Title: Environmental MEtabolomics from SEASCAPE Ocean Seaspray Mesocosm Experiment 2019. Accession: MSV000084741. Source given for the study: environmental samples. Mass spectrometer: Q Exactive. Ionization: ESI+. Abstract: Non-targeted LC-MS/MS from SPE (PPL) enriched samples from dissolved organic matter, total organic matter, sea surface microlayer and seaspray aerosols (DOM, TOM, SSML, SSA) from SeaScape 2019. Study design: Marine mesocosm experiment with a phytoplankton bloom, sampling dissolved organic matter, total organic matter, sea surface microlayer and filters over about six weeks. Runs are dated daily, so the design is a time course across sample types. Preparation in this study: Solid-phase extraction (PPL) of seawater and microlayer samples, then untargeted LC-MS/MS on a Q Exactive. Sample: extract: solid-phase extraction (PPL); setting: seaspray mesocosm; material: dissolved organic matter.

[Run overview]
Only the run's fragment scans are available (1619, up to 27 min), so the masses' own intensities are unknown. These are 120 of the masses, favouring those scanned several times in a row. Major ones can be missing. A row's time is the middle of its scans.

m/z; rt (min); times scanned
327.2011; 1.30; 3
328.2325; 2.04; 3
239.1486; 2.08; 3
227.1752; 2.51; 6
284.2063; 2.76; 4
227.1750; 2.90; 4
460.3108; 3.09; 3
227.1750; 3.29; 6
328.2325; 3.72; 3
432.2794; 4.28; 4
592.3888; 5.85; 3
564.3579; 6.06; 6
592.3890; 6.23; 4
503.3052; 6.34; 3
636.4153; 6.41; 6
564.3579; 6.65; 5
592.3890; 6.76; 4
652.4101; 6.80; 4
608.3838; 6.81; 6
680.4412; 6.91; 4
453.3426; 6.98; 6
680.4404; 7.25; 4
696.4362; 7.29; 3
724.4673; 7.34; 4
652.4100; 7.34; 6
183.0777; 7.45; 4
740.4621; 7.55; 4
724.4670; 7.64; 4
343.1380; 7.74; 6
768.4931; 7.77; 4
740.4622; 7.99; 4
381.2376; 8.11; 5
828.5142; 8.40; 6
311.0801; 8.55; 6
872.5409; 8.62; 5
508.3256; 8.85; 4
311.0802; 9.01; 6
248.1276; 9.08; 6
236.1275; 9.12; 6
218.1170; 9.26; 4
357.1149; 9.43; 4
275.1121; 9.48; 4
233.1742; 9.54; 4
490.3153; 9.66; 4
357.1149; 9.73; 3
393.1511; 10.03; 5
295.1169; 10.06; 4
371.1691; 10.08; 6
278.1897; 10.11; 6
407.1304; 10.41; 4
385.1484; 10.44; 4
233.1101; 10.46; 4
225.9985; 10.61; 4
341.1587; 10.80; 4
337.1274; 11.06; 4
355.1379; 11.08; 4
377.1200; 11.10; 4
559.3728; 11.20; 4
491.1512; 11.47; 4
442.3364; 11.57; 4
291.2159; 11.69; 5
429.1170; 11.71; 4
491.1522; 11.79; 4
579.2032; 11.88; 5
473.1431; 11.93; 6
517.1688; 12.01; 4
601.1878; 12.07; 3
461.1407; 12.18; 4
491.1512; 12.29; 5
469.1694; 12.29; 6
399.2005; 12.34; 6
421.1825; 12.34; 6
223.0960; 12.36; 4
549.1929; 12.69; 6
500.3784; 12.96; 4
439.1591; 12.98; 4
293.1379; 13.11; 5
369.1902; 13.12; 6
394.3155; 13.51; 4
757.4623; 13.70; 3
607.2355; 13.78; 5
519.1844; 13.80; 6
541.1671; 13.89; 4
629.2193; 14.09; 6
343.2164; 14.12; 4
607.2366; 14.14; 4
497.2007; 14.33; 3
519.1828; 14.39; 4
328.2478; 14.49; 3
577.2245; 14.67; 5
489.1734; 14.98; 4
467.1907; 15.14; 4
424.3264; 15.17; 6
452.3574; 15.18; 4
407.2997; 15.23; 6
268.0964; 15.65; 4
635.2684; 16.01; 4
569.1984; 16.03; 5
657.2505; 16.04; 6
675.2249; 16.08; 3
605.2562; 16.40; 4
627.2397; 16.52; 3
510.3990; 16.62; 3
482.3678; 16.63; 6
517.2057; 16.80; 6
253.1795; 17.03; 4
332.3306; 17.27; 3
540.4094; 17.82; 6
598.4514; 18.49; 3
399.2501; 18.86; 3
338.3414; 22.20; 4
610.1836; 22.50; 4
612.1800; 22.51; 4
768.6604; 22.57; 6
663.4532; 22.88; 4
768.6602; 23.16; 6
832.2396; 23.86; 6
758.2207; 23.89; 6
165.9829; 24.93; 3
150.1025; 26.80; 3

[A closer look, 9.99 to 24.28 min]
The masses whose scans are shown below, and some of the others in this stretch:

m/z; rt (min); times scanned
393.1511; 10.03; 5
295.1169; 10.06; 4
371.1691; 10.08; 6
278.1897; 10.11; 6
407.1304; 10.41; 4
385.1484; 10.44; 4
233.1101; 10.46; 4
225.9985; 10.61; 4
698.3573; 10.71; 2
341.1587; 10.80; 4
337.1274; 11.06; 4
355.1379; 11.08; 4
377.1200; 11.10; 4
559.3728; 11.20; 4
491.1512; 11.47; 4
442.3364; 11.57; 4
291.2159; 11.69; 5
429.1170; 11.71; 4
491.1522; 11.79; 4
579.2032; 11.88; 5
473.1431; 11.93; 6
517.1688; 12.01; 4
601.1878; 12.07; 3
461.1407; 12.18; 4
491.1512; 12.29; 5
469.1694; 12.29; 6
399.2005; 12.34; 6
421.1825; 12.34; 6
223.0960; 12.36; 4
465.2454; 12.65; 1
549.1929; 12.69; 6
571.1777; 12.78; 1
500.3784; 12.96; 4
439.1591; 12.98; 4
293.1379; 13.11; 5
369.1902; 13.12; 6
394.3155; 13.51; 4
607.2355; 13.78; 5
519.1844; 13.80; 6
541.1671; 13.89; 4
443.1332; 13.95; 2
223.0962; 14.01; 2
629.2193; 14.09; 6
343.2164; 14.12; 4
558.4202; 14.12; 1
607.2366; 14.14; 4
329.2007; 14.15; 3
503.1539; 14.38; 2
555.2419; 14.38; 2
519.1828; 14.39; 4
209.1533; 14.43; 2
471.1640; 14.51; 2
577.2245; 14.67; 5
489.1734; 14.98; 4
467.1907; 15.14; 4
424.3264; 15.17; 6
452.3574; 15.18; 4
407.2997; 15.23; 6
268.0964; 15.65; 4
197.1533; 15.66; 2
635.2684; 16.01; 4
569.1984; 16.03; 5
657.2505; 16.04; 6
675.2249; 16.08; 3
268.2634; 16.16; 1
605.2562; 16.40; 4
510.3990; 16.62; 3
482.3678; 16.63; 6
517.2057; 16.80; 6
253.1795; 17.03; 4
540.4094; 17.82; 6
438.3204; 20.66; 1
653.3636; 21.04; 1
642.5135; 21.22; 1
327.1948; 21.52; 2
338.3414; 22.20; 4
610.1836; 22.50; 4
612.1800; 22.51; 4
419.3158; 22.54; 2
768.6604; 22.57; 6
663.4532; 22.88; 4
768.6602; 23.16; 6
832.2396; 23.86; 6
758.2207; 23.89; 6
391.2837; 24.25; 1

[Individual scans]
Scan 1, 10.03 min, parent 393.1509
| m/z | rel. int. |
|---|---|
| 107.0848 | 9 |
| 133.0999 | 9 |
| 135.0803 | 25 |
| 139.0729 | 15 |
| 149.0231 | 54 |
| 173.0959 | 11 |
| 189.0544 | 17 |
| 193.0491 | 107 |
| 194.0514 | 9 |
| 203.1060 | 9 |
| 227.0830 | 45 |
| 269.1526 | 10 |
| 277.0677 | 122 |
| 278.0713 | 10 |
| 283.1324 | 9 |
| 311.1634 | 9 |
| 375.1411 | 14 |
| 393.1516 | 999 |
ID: Ion formula probably C18H26NaO8+. (p = 0.51).
Fragment ions:
393.1516: precursor
375.1411: C18H24NaO7+ (loss of H2O)
277.0677: C12H14NaO6+
203.1060: C13H15O2+
193.0491: C10H9O4+
189.0544: C11H9O3+
173.0959: C12H13O+
149.0231: C8H5O3+
139.0729: C6H12NaO2+
135.0803: C9H11O+
133.0999: C10H13+
107.0848: C8H11+

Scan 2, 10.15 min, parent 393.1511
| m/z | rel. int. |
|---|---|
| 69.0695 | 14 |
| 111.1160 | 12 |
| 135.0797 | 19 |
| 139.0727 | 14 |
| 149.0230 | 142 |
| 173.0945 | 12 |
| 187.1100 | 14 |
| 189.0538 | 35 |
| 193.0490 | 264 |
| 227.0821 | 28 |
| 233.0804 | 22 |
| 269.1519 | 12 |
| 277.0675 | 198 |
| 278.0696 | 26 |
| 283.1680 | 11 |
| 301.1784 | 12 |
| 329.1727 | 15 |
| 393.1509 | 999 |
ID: Ion formula probably C18H26NaO8+. (p = 0.51).
Fragment ions:
393.1509: precursor
277.0675: C12H14NaO6+
233.0804: C13H13O4+
193.0490: C10H9O4+
189.0538: C11H9O3+
149.0230: C8H5O3+
139.0727: C6H12NaO2+
135.0797: C9H11O+
111.1160: C8H15+
69.0695: C5H9+

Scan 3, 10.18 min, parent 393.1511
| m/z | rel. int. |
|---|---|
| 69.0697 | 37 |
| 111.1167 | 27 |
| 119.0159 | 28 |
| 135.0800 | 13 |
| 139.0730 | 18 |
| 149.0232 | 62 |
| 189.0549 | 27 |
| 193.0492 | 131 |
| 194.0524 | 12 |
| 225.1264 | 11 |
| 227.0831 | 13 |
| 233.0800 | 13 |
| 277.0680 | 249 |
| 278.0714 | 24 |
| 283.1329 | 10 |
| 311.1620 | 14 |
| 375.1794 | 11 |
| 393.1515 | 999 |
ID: Ion formula probably C18H26NaO8+. (p = 0.51).
Fragment ions:
393.1515: precursor
277.0680: C12H14NaO6+
233.0800: C13H13O4+
225.1264: C16H17O+
193.0492: C10H9O4+
189.0549: C11H9O3+
149.0232: C8H5O3+
139.0730: C6H12NaO2+
135.0800: C9H11O+
111.1167: C8H15+
69.0697: C5H9+

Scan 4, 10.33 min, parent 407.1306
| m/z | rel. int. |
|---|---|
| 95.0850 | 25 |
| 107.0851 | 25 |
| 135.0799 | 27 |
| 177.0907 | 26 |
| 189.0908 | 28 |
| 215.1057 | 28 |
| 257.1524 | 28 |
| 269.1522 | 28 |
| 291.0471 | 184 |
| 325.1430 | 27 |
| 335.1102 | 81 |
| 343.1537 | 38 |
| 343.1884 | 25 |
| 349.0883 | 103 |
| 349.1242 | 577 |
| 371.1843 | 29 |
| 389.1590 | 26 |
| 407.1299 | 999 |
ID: Ion formula probably C18H24NaO9+. (p = 0.56).
Fragment ions:
407.1299: precursor
349.1242: C16H22NaO7+ (loss of C2H2O2)
349.0883: C15H18NaO8+ (loss of C3H6O)
335.1102: C15H20NaO7+ (loss of C3H4O2)
291.0471: C12H12NaO7+
215.1057: C14H15O2+
189.0908: C12H13O2+
177.0907: C11H13O2+
135.0799: C9H11O+
107.0851: C8H11+
95.0850: C7H11+

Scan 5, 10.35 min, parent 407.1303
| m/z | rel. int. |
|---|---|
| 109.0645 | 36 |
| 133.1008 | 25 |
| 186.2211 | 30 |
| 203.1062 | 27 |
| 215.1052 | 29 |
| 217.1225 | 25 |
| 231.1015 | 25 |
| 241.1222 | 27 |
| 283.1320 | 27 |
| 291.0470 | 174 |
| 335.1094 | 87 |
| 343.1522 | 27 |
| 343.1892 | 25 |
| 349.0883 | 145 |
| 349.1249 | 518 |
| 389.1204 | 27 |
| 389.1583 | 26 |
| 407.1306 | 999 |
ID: Ion formula probably C18H24NaO9+. (p = 0.56).
Fragment ions:
407.1306: precursor
389.1204: C18H22NaO8+ (loss of H2O)
349.1249: C16H22NaO7+ (loss of C2H2O2)
349.0883: C15H18NaO8+ (loss of C3H6O)
335.1094: C15H20NaO7+ (loss of C3H4O2)
291.0470: C12H12NaO7+
241.1222: C16H17O2+
231.1015: C14H15O3+
217.1225: C14H17O2+
215.1052: C14H15O2+
203.1062: C13H15O2+
133.1008: C10H13+
109.0645: C7H9O+

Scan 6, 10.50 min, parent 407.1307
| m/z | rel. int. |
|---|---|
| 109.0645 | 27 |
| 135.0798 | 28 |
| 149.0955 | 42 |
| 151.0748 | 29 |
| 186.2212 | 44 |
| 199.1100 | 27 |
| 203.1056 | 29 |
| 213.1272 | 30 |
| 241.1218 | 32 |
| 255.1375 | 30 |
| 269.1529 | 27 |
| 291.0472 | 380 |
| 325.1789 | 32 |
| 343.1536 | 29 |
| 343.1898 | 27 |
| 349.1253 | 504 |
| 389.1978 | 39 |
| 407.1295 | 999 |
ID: Ion formula probably C18H24NaO9+. This scan alone may not settle the call. (p = 0.72).
Fragment ions:
407.1295: precursor
349.1253: C16H22NaO7+ (loss of C2H2O2)
291.0472: C12H12NaO7+
255.1375: C17H19O2+
241.1218: C16H17O2+
213.1272: C15H17O+
203.1056: C13H15O2+
151.0748: C9H11O2+
149.0955: C10H13O+
135.0798: C9H11O+
109.0645: C7H9O+

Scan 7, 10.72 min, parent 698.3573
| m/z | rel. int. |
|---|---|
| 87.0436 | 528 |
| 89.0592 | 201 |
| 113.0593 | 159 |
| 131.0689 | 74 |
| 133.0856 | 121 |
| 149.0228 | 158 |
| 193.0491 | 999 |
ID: Likely formula C31H52O16 ([M+NH4]+, ion C31H56NO16+). (p = 0.88).
Fragment ions:
193.0491: C10H9O4+
149.0228: C8H5O3+
133.0856: C6H13O3+
113.0593: C6H9O2+
89.0592: C4H9O2+
87.0436: C4H7O2+

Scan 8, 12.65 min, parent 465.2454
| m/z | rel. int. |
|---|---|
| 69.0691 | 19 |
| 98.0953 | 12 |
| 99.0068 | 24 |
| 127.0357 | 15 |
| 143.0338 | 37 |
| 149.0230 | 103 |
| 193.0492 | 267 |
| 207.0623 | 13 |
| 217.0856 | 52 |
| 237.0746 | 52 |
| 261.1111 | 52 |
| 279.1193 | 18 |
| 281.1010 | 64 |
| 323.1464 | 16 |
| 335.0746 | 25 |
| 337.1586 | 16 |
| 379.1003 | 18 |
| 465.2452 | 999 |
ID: Ion formula probably C23H38NaO8+. (p = 0.59).
Fragment ions:
465.2452: precursor
323.1464: C15H24NaO6+
281.1010: C14H17O6+
279.1193: C13H20NaO5+
237.0746: C12H13O5+
217.0856: C13H13O3+
207.0623: C9H12NaO4+
193.0492: C10H9O4+
149.0230: C8H5O3+
143.0338: C6H7O4+
127.0357: C4H8NaO3+
99.0068: C4H3O3+
69.0691: C5H9+

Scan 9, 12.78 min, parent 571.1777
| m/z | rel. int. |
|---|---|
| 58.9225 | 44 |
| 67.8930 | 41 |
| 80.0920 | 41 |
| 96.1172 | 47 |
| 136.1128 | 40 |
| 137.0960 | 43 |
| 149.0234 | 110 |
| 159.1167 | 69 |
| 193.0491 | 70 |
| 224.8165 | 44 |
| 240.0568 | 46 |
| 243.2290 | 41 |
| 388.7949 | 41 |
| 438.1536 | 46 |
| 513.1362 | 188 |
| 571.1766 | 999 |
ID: Ion formula probably C27H32NaO12+. (p = 0.79).
Fragment ions:
571.1766: precursor
513.1362: C24H26NaO11+ (loss of C3H6O)
193.0491: C10H9O4+
159.1167: C12H15+
149.0234: C8H5O3+
137.0960: C9H13O+

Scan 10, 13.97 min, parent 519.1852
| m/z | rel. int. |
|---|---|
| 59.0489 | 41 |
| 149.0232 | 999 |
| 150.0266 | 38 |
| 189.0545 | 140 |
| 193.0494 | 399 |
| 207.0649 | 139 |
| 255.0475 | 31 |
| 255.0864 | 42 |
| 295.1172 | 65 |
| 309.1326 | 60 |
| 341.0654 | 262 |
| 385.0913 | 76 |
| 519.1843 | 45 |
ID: Ion formula probably C26H31O11+. (p = 0.57).
Fragment ions:
519.1843: precursor
385.0913: C20H17O8+
341.0654: C18H13O7+
309.1326: C16H21O6+
295.1172: C15H19O6+
255.0864: C12H15O6+
207.0649: C11H11O4+
193.0494: C10H9O4+
189.0545: C11H9O3+
149.0232: C8H5O3+
59.0489: C3H7O+

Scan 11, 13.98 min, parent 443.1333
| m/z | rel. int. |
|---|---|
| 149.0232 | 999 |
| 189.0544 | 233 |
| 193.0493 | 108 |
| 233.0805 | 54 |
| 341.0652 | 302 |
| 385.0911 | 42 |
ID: Ion formula probably C23H23O9+. (p = 0.90).
Fragment ions:
385.0911: C20H17O8+ (loss of C3H6O)
341.0652: C18H13O7+
233.0805: C13H13O4+
193.0493: C10H9O4+
189.0544: C11H9O3+
149.0232: C8H5O3+

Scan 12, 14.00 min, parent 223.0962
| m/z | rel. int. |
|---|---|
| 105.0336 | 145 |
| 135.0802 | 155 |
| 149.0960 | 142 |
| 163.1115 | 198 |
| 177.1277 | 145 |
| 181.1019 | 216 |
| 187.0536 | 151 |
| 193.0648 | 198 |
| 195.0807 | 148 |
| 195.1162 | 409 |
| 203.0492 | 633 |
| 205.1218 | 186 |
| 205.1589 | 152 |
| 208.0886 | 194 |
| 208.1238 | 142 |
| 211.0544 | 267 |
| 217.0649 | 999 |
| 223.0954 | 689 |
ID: Composition C12H15O4+; not identified further. This scan alone may not settle the call.

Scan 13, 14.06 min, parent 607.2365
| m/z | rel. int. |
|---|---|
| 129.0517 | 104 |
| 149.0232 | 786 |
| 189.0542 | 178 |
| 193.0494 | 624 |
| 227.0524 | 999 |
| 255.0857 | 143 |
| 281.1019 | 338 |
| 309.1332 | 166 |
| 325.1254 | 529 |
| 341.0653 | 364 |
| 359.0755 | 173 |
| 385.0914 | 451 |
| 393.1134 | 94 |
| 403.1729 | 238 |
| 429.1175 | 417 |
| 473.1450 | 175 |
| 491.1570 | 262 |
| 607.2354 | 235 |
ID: Ion formula probably C28H40NaO13+. This scan alone may not settle the call. (p = 0.63).
Fragment ions:
607.2354: precursor
393.1134: C17H22NaO9+
325.1254: C14H22NaO7+
309.1332: C16H21O6+
281.1019: C14H17O6+
255.0857: C12H15O6+
227.0524: C8H12NaO6+
193.0494: C10H9O4+
189.0542: C11H9O3+
149.0232: C8H5O3+
129.0517: C4H10NaO3+

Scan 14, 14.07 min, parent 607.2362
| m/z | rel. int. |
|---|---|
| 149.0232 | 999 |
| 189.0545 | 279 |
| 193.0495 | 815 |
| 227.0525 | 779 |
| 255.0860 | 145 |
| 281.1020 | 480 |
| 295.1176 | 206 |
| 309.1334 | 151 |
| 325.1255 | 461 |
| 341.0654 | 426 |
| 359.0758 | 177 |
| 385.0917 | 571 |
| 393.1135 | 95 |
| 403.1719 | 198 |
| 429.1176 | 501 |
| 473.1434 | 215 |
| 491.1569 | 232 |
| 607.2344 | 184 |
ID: Likely formula C28H40O13 ([M+Na]+, ion C28H40NaO13+). This scan alone may not settle the call. (p = 0.73).
Fragment ions:
607.2344: precursor
403.1719: C20H28NaO7+
393.1135: C17H22NaO9+
325.1255: C14H22NaO7+
309.1334: C16H21O6+
295.1176: C15H19O6+
281.1020: C14H17O6+
255.0860: C12H15O6+
227.0525: C8H12NaO6+
193.0495: C10H9O4+
189.0545: C11H9O3+
149.0232: C8H5O3+

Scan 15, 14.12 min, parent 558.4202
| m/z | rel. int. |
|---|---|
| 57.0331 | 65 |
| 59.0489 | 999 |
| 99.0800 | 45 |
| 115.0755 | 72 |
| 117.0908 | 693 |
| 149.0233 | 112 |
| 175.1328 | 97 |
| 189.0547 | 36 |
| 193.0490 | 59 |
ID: Likely PPG (9), CC(O)COC(C)COC(C)COC(C)COC(C)COC(C)COC(C)COC(C)COC(C)CO (C27H56O10, [M+NH4]+). (p = 0.86). Likely class: Organooxygen compounds.
Fragment ions:
193.0490: C10H9O4+
175.1328: C9H19O3+
149.0233: C8H5O3+
117.0908: C6H13O2+
115.0755: C6H11O2+
99.0800: C6H11O+
59.0489: C3H7O+
57.0331: C3H5O+
Structure candidates for C27H56O10 [M+NH4]+, most likely first:
PPG (9), CC(O)COC(C)COC(C)COC(C)COC(C)COC(C)COC(C)COC(C)COC(C)CO, p=0.86
none of these, p=0.14

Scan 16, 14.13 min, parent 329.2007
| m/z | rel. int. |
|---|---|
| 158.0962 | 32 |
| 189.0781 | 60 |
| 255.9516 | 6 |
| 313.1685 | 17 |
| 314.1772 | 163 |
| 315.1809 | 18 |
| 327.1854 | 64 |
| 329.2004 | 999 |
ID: Ion formula probably C23H25N2+. (p = 0.87).
Fragment ions:
329.2004: precursor
314.1772: C22H22N2+•
313.1685: C22H21N2+ (loss of CH4)
158.0962: C11H12N+

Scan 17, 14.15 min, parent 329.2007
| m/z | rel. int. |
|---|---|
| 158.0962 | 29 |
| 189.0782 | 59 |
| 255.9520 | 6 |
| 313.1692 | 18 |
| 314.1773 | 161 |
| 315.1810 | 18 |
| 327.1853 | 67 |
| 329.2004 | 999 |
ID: Ion formula probably C23H25N2+. (p = 0.87).
Fragment ions:
329.2004: precursor
314.1773: C22H22N2+•
313.1692: C22H21N2+ (loss of CH4)
158.0962: C11H12N+

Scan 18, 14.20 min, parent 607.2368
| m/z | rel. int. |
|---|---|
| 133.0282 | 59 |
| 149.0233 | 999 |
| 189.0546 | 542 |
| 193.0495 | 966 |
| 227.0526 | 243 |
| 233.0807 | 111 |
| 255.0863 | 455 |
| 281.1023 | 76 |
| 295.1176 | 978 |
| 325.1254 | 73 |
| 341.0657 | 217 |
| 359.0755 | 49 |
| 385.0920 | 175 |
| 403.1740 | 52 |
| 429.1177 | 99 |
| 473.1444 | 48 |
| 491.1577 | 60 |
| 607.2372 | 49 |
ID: Ion formula probably C28H40NaO13+. This scan alone may not settle the call. (p = 0.70).
Fragment ions:
607.2372: precursor
403.1740: C22H27O7+
325.1254: C14H22NaO7+
295.1176: C15H19O6+
255.0863: C12H15O6+
233.0807: C13H13O4+
227.0526: C8H12NaO6+
193.0495: C10H9O4+
189.0546: C11H9O3+
149.0233: C8H5O3+
133.0282: C8H5O2+

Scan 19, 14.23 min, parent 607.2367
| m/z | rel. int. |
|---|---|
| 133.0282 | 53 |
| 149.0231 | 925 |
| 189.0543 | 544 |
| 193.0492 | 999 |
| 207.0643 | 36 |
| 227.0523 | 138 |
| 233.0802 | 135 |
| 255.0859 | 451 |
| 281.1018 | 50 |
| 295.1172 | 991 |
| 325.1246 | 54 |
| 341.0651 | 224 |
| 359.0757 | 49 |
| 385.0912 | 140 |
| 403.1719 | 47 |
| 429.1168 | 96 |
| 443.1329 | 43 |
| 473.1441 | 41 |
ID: Ion formula probably C28H40NaO13+. This scan alone may not settle the call. (p = 0.69).
Fragment ions:
403.1719: C20H28NaO7+
325.1246: C14H22NaO7+
295.1172: C15H19O6+
281.1018: C14H17O6+
255.0859: C12H15O6+
233.0802: C13H13O4+
227.0523: C8H12NaO6+
193.0492: C10H9O4+
189.0543: C11H9O3+
149.0231: C8H5O3+
133.0282: C8H5O2+

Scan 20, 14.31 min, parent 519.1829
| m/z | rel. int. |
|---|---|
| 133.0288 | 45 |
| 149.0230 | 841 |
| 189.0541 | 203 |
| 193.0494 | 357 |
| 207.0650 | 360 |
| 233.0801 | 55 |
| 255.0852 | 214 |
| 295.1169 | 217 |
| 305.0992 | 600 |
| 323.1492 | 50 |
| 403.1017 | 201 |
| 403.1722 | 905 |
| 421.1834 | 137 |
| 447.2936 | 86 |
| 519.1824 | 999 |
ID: Likely formula C24H32O11 ([M+Na]+, ion C24H32NaO11+). This scan alone may not settle the call. (p = 0.89).
Fragment ions:
519.1824: precursor
403.1722: C20H28NaO7+
305.0992: C14H18NaO6+
295.1169: C15H19O6+
255.0852: C12H15O6+
233.0801: C13H13O4+
207.0650: C11H11O4+
193.0494: C10H9O4+
189.0541: C11H9O3+
149.0230: C8H5O3+
133.0288: C8H5O2+

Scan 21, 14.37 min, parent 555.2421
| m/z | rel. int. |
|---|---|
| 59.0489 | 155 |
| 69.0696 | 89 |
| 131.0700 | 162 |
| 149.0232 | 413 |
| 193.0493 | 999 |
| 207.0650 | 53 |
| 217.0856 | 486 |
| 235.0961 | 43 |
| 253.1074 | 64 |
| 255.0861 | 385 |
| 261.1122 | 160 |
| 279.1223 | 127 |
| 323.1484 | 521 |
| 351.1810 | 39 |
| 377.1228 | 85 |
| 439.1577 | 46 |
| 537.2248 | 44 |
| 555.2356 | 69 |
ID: Ion formula probably C27H39O12+. (p = 0.61).
Fragment ions:
555.2356: precursor
439.1577: C21H27O10+
377.1228: C19H21O8+
323.1484: C17H23O6+
279.1223: C15H19O5+
261.1122: C15H17O4+
255.0861: C12H15O6+
253.1074: C13H17O5+
235.0961: C13H15O4+
217.0856: C13H13O3+
207.0650: C11H11O4+
193.0493: C10H9O4+
149.0232: C8H5O3+
131.0700: C6H11O3+
69.0696: C5H9+
59.0489: C3H7O+

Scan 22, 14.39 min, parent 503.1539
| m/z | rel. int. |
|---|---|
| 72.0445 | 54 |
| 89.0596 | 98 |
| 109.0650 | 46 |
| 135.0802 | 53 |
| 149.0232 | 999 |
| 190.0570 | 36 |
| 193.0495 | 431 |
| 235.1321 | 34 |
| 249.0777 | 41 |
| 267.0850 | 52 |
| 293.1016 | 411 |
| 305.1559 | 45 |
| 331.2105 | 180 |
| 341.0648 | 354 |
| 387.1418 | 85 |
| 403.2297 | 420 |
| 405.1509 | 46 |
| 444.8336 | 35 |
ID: Likely formula C25H26O11 ([M+H]+, ion C25H27O11+). (p = 0.81).
Fragment ions:
387.1418: C21H23O7+
341.0648: C18H13O7+
293.1016: C15H17O6+
267.0850: C13H15O6+
193.0495: C10H9O4+
149.0232: C8H5O3+
135.0802: C9H11O+
109.0650: C7H9O+
89.0596: C4H9O2+

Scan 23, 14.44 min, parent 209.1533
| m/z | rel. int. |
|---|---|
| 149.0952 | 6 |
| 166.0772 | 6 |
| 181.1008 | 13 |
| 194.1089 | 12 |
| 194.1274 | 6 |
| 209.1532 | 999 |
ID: Composition C13H21O2+; not identified further. This scan alone may not settle the call.

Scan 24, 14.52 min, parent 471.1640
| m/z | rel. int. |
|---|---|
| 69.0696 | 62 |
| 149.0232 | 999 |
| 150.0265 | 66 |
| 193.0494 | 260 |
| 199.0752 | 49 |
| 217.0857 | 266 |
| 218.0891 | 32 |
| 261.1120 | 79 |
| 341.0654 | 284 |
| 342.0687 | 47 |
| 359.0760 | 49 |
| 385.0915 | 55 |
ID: Ion formula probably C25H27O9+. Another ion of the same compound would help confirm this. (p = 0.73).
Fragment ions:
385.0915: C20H17O8+ (loss of C5H10O)
359.0760: C18H15O8+
341.0654: C18H13O7+
261.1120: C15H17O4+
217.0857: C13H13O3+
199.0752: C13H11O2+
193.0494: C10H9O4+
149.0232: C8H5O3+
69.0696: C5H9+

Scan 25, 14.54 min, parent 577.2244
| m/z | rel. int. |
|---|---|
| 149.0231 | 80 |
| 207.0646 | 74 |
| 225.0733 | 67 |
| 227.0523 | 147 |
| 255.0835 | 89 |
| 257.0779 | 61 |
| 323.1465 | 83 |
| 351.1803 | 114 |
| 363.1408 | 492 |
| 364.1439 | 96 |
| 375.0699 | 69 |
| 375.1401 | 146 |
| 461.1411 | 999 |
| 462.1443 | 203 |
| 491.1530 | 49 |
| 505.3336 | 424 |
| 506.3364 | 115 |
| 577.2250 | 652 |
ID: Likely formula C27H38O12 ([M+Na]+, ion C27H38NaO12+). (p = 0.90).
Fragment ions:
577.2250: precursor
461.1411: C21H26NaO10+
375.1401: C18H24NaO7+
363.1408: C17H24NaO7+
351.1803: C19H27O6+
323.1465: C15H24NaO6+
257.0779: C13H14NaO4+
255.0835: C10H16NaO6+
227.0523: C8H12NaO6+
225.0733: C9H14NaO5+
207.0646: C11H11O4+
149.0231: C8H5O3+

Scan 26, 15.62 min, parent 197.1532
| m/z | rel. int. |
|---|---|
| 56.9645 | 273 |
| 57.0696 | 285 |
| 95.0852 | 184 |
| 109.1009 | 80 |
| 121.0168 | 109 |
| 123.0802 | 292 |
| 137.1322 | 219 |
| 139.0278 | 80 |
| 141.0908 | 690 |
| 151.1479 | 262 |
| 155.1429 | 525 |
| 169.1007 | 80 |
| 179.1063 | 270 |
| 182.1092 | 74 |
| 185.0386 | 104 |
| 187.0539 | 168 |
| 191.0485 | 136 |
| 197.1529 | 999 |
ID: Likely formula C12H20O2 ([M+H]+, ion C12H21O2+). (p = 0.87).
Fragment ions:
197.1529: precursor
155.1429: C10H19O+ (loss of C2H2O)
151.1479: C11H19+ (loss of CH2O2)
141.0908: C8H13O2+ (loss of C4H8)
137.1322: C10H17+ (loss of C2H4O2)
123.0802: C8H11O+ (loss of C4H10O)
109.1009: C8H13+ (loss of C4H8O2)
95.0852: C7H11+
57.0696: C4H9+

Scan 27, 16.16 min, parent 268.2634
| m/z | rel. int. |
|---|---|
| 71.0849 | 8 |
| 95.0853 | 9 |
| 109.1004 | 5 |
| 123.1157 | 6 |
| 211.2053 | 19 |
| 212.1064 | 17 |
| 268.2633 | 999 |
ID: Ion formula probably C17H34NO+. (p = 0.89).
Fragment ions:
268.2633: precursor
211.2053: C14H27O+ (loss of C3H7N)
123.1157: C9H15+
109.1004: C8H13+
95.0853: C7H11+
71.0849: C5H11+

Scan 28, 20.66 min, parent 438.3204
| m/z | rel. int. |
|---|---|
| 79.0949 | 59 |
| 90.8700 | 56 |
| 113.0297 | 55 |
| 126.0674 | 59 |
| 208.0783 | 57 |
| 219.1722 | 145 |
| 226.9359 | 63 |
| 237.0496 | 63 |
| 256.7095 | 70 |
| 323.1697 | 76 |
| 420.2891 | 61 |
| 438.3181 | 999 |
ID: Ion formula probably C25H44NO5+. Another ion of the same compound would help confirm this.

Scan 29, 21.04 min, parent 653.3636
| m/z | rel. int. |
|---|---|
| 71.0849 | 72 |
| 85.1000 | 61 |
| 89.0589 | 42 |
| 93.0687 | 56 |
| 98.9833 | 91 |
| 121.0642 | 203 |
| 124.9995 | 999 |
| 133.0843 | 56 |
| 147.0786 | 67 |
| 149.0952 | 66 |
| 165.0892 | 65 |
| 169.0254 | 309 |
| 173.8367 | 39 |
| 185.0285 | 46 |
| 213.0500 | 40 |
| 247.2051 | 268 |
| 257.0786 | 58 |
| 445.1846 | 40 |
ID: [M+H]+ of C31H57O12P; a weak lead is CCCCCCCCCc1ccc(OCCOCCOCCOCCOCCOCCOCCOCCOP(=O)(O)O)cc1 or something close to it. (p = 0.50).
Fragment ions:
257.0786: C8H18O7P+
247.2051: C17H27O+
185.0285: C4H9O8+
169.0254: C4H10O5P+
149.0952: C10H13O+
124.9995: C2H6O4P+
121.0642: C8H9O+
98.9833: H4O4P+
93.0687: C7H9+
89.0589: C4H9O2+
85.1000: C6H13+
71.0849: C5H11+
Structure candidates for C31H57O12P [M+H]+, most likely first:
CCCCCCCCCc1ccc(OCCOCCOCCOCCOCCOCCOCCOCCOP(=O)(O)O)cc1, p=0.34
CCCCCCCCCc1ccccc1OCCOCCOCCOCCOCCOCCOCCOCCOP(=O)(O)O, p=0.10
none of these, p=0.56

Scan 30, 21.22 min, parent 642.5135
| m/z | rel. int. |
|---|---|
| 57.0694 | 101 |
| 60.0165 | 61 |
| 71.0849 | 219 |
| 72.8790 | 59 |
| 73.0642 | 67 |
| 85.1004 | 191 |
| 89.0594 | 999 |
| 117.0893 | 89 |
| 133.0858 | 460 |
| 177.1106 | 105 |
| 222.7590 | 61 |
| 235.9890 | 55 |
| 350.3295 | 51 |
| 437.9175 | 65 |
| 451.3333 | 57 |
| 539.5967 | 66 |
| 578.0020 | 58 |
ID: [M+NH4]+ of C33H68O10; a weak lead is CCCCCCCCCCCCCCCOCCOCCOCCOCCOCCOCCOCCOCCOCCO or something close to it. (p = 0.57). Likely class: Organooxygen compounds.
Fragment ions:
133.0858: C6H13O3+
89.0594: C4H9O2+
85.1004: C6H13+
73.0642: C4H9O+
71.0849: C5H11+
57.0694: C4H9+

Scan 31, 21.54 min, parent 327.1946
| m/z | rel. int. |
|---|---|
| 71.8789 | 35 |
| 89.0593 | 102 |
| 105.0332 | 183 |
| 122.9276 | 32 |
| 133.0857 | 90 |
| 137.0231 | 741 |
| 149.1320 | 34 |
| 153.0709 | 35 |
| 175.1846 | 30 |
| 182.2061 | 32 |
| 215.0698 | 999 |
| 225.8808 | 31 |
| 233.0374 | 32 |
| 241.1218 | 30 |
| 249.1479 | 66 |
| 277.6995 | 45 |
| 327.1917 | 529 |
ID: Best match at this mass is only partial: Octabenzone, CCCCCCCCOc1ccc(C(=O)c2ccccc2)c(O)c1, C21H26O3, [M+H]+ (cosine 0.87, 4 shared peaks). Tentative formulas, best first: C21H27O3+, score 0.84. If C21H27O3+: assigned product ions: 249.1479 C15H21O3+, 215.0698 C13H11O3+, 137.0231 C7H5O3+, 105.0332 C7H5O+.

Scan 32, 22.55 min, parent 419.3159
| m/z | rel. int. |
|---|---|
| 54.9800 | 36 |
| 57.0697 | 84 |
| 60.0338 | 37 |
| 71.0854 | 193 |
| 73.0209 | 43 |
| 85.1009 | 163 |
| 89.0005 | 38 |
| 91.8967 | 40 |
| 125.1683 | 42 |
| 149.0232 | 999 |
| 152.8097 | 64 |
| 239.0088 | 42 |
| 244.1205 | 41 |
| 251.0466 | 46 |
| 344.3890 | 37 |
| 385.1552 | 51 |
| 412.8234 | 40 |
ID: Likely formula C26H42O4 ([M+H]+, ion C26H43O4+). This scan alone may not settle the call. (p = 0.70).
Fragment ions:
149.0232: C8H5O3+
85.1009: C6H13+
71.0854: C5H11+
57.0697: C4H9+
Structure candidates for C26H42O4 [M+H]+, most likely first:
Diisononyl phthalate, CC(C)CCCCCCOC(=O)c1ccccc1C(=O)OCCCCCCC(C)C, p=0.16
Maxacalcitol, C=C1C(=CC=C2CCCC3(C)C2CCC3C(C)OCCC(C)(C)O)CC(O)CC1O, p=0.05
Octyl decyl phthalate, CCCCCCCCCCOC(=O)c1ccccc1C(=O)OCCCCCCCC, p=0.04
Dinonyl phthalate, CCCCCCCCCOC(=O)c1ccccc1C(=O)OCCCCCCCCC, p=0.03
none of these, p=0.72

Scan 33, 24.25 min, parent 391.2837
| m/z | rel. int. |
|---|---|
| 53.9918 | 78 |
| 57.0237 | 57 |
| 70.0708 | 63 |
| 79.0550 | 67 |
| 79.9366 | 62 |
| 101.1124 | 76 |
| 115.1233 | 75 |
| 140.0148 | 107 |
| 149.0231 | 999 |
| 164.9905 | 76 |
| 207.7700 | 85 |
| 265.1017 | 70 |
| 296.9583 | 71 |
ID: [M+H]+ of C24H38O4; a weak lead is Dioctyl Phthalate, CCCCCCCCOC(=O)c1ccccc1C(=O)OCCCCCCCC or something close to it. (p = 0.51). Likely class: Benzene and substituted derivatives.
Fragment ions:
149.0231: C8H5O3+
Structure candidates for C24H38O4 [M+H]+, most likely first:
Dioctyl Phthalate, CCCCCCCCOC(=O)c1ccccc1C(=O)OCCCCCCCC, p=0.06
Diisooctyl phthalate, CC(C)CCCCCOC(=O)c1ccccc1C(=O)OCCCCCC(C)C, p=0.05
Di-n-2-propylpentylphthalate, CCCC(CCC)COC(=O)c1ccccc1C(=O)OCC(CCC)CCC, p=0.04
none of these, p=0.85

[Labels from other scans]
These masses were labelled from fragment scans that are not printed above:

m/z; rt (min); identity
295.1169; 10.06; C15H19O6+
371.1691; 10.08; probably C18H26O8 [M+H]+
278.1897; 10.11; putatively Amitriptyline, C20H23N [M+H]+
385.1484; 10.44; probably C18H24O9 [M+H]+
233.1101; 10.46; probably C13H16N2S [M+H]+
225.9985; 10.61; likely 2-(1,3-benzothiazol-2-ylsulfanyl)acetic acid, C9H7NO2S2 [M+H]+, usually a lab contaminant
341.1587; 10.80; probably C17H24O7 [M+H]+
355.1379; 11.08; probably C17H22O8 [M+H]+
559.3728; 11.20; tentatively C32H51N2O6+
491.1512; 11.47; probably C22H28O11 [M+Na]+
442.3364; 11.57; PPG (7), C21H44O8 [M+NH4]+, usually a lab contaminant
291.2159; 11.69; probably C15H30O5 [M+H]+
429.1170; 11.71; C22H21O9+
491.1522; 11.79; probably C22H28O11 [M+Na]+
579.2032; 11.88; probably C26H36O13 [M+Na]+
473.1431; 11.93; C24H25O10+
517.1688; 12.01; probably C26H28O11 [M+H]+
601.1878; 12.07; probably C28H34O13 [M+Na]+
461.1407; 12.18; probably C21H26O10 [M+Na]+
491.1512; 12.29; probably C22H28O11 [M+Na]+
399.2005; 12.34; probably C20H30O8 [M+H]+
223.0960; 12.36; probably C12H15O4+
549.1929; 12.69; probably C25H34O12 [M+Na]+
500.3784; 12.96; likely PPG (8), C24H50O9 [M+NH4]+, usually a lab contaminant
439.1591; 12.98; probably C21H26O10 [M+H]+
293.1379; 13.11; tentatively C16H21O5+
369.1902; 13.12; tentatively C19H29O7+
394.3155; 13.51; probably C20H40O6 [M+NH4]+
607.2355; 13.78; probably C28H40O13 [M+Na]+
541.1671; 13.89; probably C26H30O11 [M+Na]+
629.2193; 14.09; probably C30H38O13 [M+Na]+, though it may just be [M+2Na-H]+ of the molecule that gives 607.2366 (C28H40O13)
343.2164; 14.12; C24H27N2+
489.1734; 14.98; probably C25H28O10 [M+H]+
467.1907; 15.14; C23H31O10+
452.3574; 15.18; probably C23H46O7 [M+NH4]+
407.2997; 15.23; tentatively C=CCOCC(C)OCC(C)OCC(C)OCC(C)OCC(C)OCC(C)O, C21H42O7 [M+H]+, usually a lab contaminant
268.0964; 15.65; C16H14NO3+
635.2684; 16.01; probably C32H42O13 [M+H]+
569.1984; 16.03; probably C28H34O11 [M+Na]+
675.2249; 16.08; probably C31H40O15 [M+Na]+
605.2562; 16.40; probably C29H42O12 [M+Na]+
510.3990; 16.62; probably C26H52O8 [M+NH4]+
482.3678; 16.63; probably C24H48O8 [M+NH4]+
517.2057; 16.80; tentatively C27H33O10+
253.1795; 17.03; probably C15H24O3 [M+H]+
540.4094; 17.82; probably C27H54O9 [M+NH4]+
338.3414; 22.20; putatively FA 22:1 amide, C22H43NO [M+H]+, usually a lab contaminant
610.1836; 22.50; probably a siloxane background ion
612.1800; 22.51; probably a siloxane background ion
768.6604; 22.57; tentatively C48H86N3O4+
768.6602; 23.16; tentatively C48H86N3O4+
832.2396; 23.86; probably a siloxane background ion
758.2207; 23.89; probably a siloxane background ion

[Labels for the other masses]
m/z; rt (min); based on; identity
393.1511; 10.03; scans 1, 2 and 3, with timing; probably [M+Na]+ of the molecule that gives 371.1691 (C18H26O8)
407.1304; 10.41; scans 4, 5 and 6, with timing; probably [M+Na]+ of the molecule that gives 385.1484 (C18H24O9)
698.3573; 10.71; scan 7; probably C31H52O16 [M+NH4]+, in a PEG-type series, so probably a contaminant
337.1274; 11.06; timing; probably [M+H-H2O]+ of the molecule that gives 355.1379 (C17H22O8)
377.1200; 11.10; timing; probably [M+Na]+ of the molecule that gives 355.1379 (C17H22O8)
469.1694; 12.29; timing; probably [M+H]+ of the molecule that gives 491.1512 (C22H28O11)
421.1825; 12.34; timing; probably [M+Na]+ of the molecule that gives 399.2005 (C20H30O8)
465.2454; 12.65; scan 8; tentatively C23H38NaO8+
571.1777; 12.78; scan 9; tentatively C27H32NaO12+
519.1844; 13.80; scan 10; tentatively C26H31O11+
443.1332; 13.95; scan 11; tentatively C23H23O9+
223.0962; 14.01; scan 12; probably C12H15O4+
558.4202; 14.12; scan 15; likely PPG (9), C27H56O10 [M+NH4]+, usually a lab contaminant
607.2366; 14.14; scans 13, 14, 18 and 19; probably C28H40O13 [M+Na]+
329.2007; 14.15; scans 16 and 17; tentatively C23H25N2+
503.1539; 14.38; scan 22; probably C25H26O11 [M+H]+
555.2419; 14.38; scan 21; tentatively C27H39O12+
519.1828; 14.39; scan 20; probably C24H32O11 [M+Na]+
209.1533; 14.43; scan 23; probably C13H21O2+
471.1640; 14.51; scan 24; tentatively C25H27O9+
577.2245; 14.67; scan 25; probably C27H38O12 [M+Na]+
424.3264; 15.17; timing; probably [M+NH4]+ of the molecule that gives 407.2997 (tentatively C=CCOCC(C)OCC(C)OCC(C)OCC(C)OCC(C)OCC(C)O), usually a lab contaminant
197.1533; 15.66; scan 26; probably C12H20O2 [M+H]+
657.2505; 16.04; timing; probably [M+Na]+ of the molecule that gives 635.2684 (C32H42O13)
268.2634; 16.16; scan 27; tentatively C17H34NO+
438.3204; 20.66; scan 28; tentatively C25H44NO5+
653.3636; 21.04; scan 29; tentatively CCCCCCCCCc1ccc(OCCOCCOCCOCCOCCOCCOCCOCCOP(=O)(O)O)cc1 or an isomer, C31H57O12P [M+H]+, usually a lab contaminant
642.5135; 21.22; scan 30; tentatively CCCCCCCCCCCCCCCOCCOCCOCCOCCOCCOCCOCCOCCOCCO or an isomer, C33H68O10 [M+NH4]+, usually a lab contaminant
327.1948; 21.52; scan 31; no label
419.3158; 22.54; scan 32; probably C26H42O4 [M+H]+
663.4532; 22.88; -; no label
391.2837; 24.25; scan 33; tentatively Dioctyl Phthalate or an isomer, C24H38O4 [M+H]+, usually a lab contaminant

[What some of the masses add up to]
- At 10.08 min, 2 masses probably come from one molecule, C18H26O8: 371.1691 [M+H]+ and 393.1511 [M+Na]+.
- At 10.44 min, 2 masses probably come from one molecule, C18H24O9: 385.1484 [M+H]+ and 407.1304 [M+Na]+.
- At 11.08 min, 3 masses probably come from one molecule, C17H22O8: 355.1379 [M+H]+, 377.1200 [M+Na]+ and 337.1274 [M+H-H2O]+.
- At 12.29 min, 2 masses probably come from one molecule, C22H28O11: 491.1512 [M+Na]+ and 469.1694 [M+H]+.
- At 12.34 min, 2 masses probably come from one molecule, C20H30O8: 399.2005 [M+H]+ and 421.1825 [M+Na]+.
- At 15.23 min, 2 masses probably come from one molecule, tentatively C=CCOCC(C)OCC(C)OCC(C)OCC(C)OCC(C)OCC(C)O (C21H42O7), usually a lab contaminant: 407.2997 [M+H]+ and 424.3264 [M+NH4]+.
- At 16.01 min, 2 masses probably come from one molecule, C32H42O13: 635.2684 [M+H]+ and 657.2505 [M+Na]+.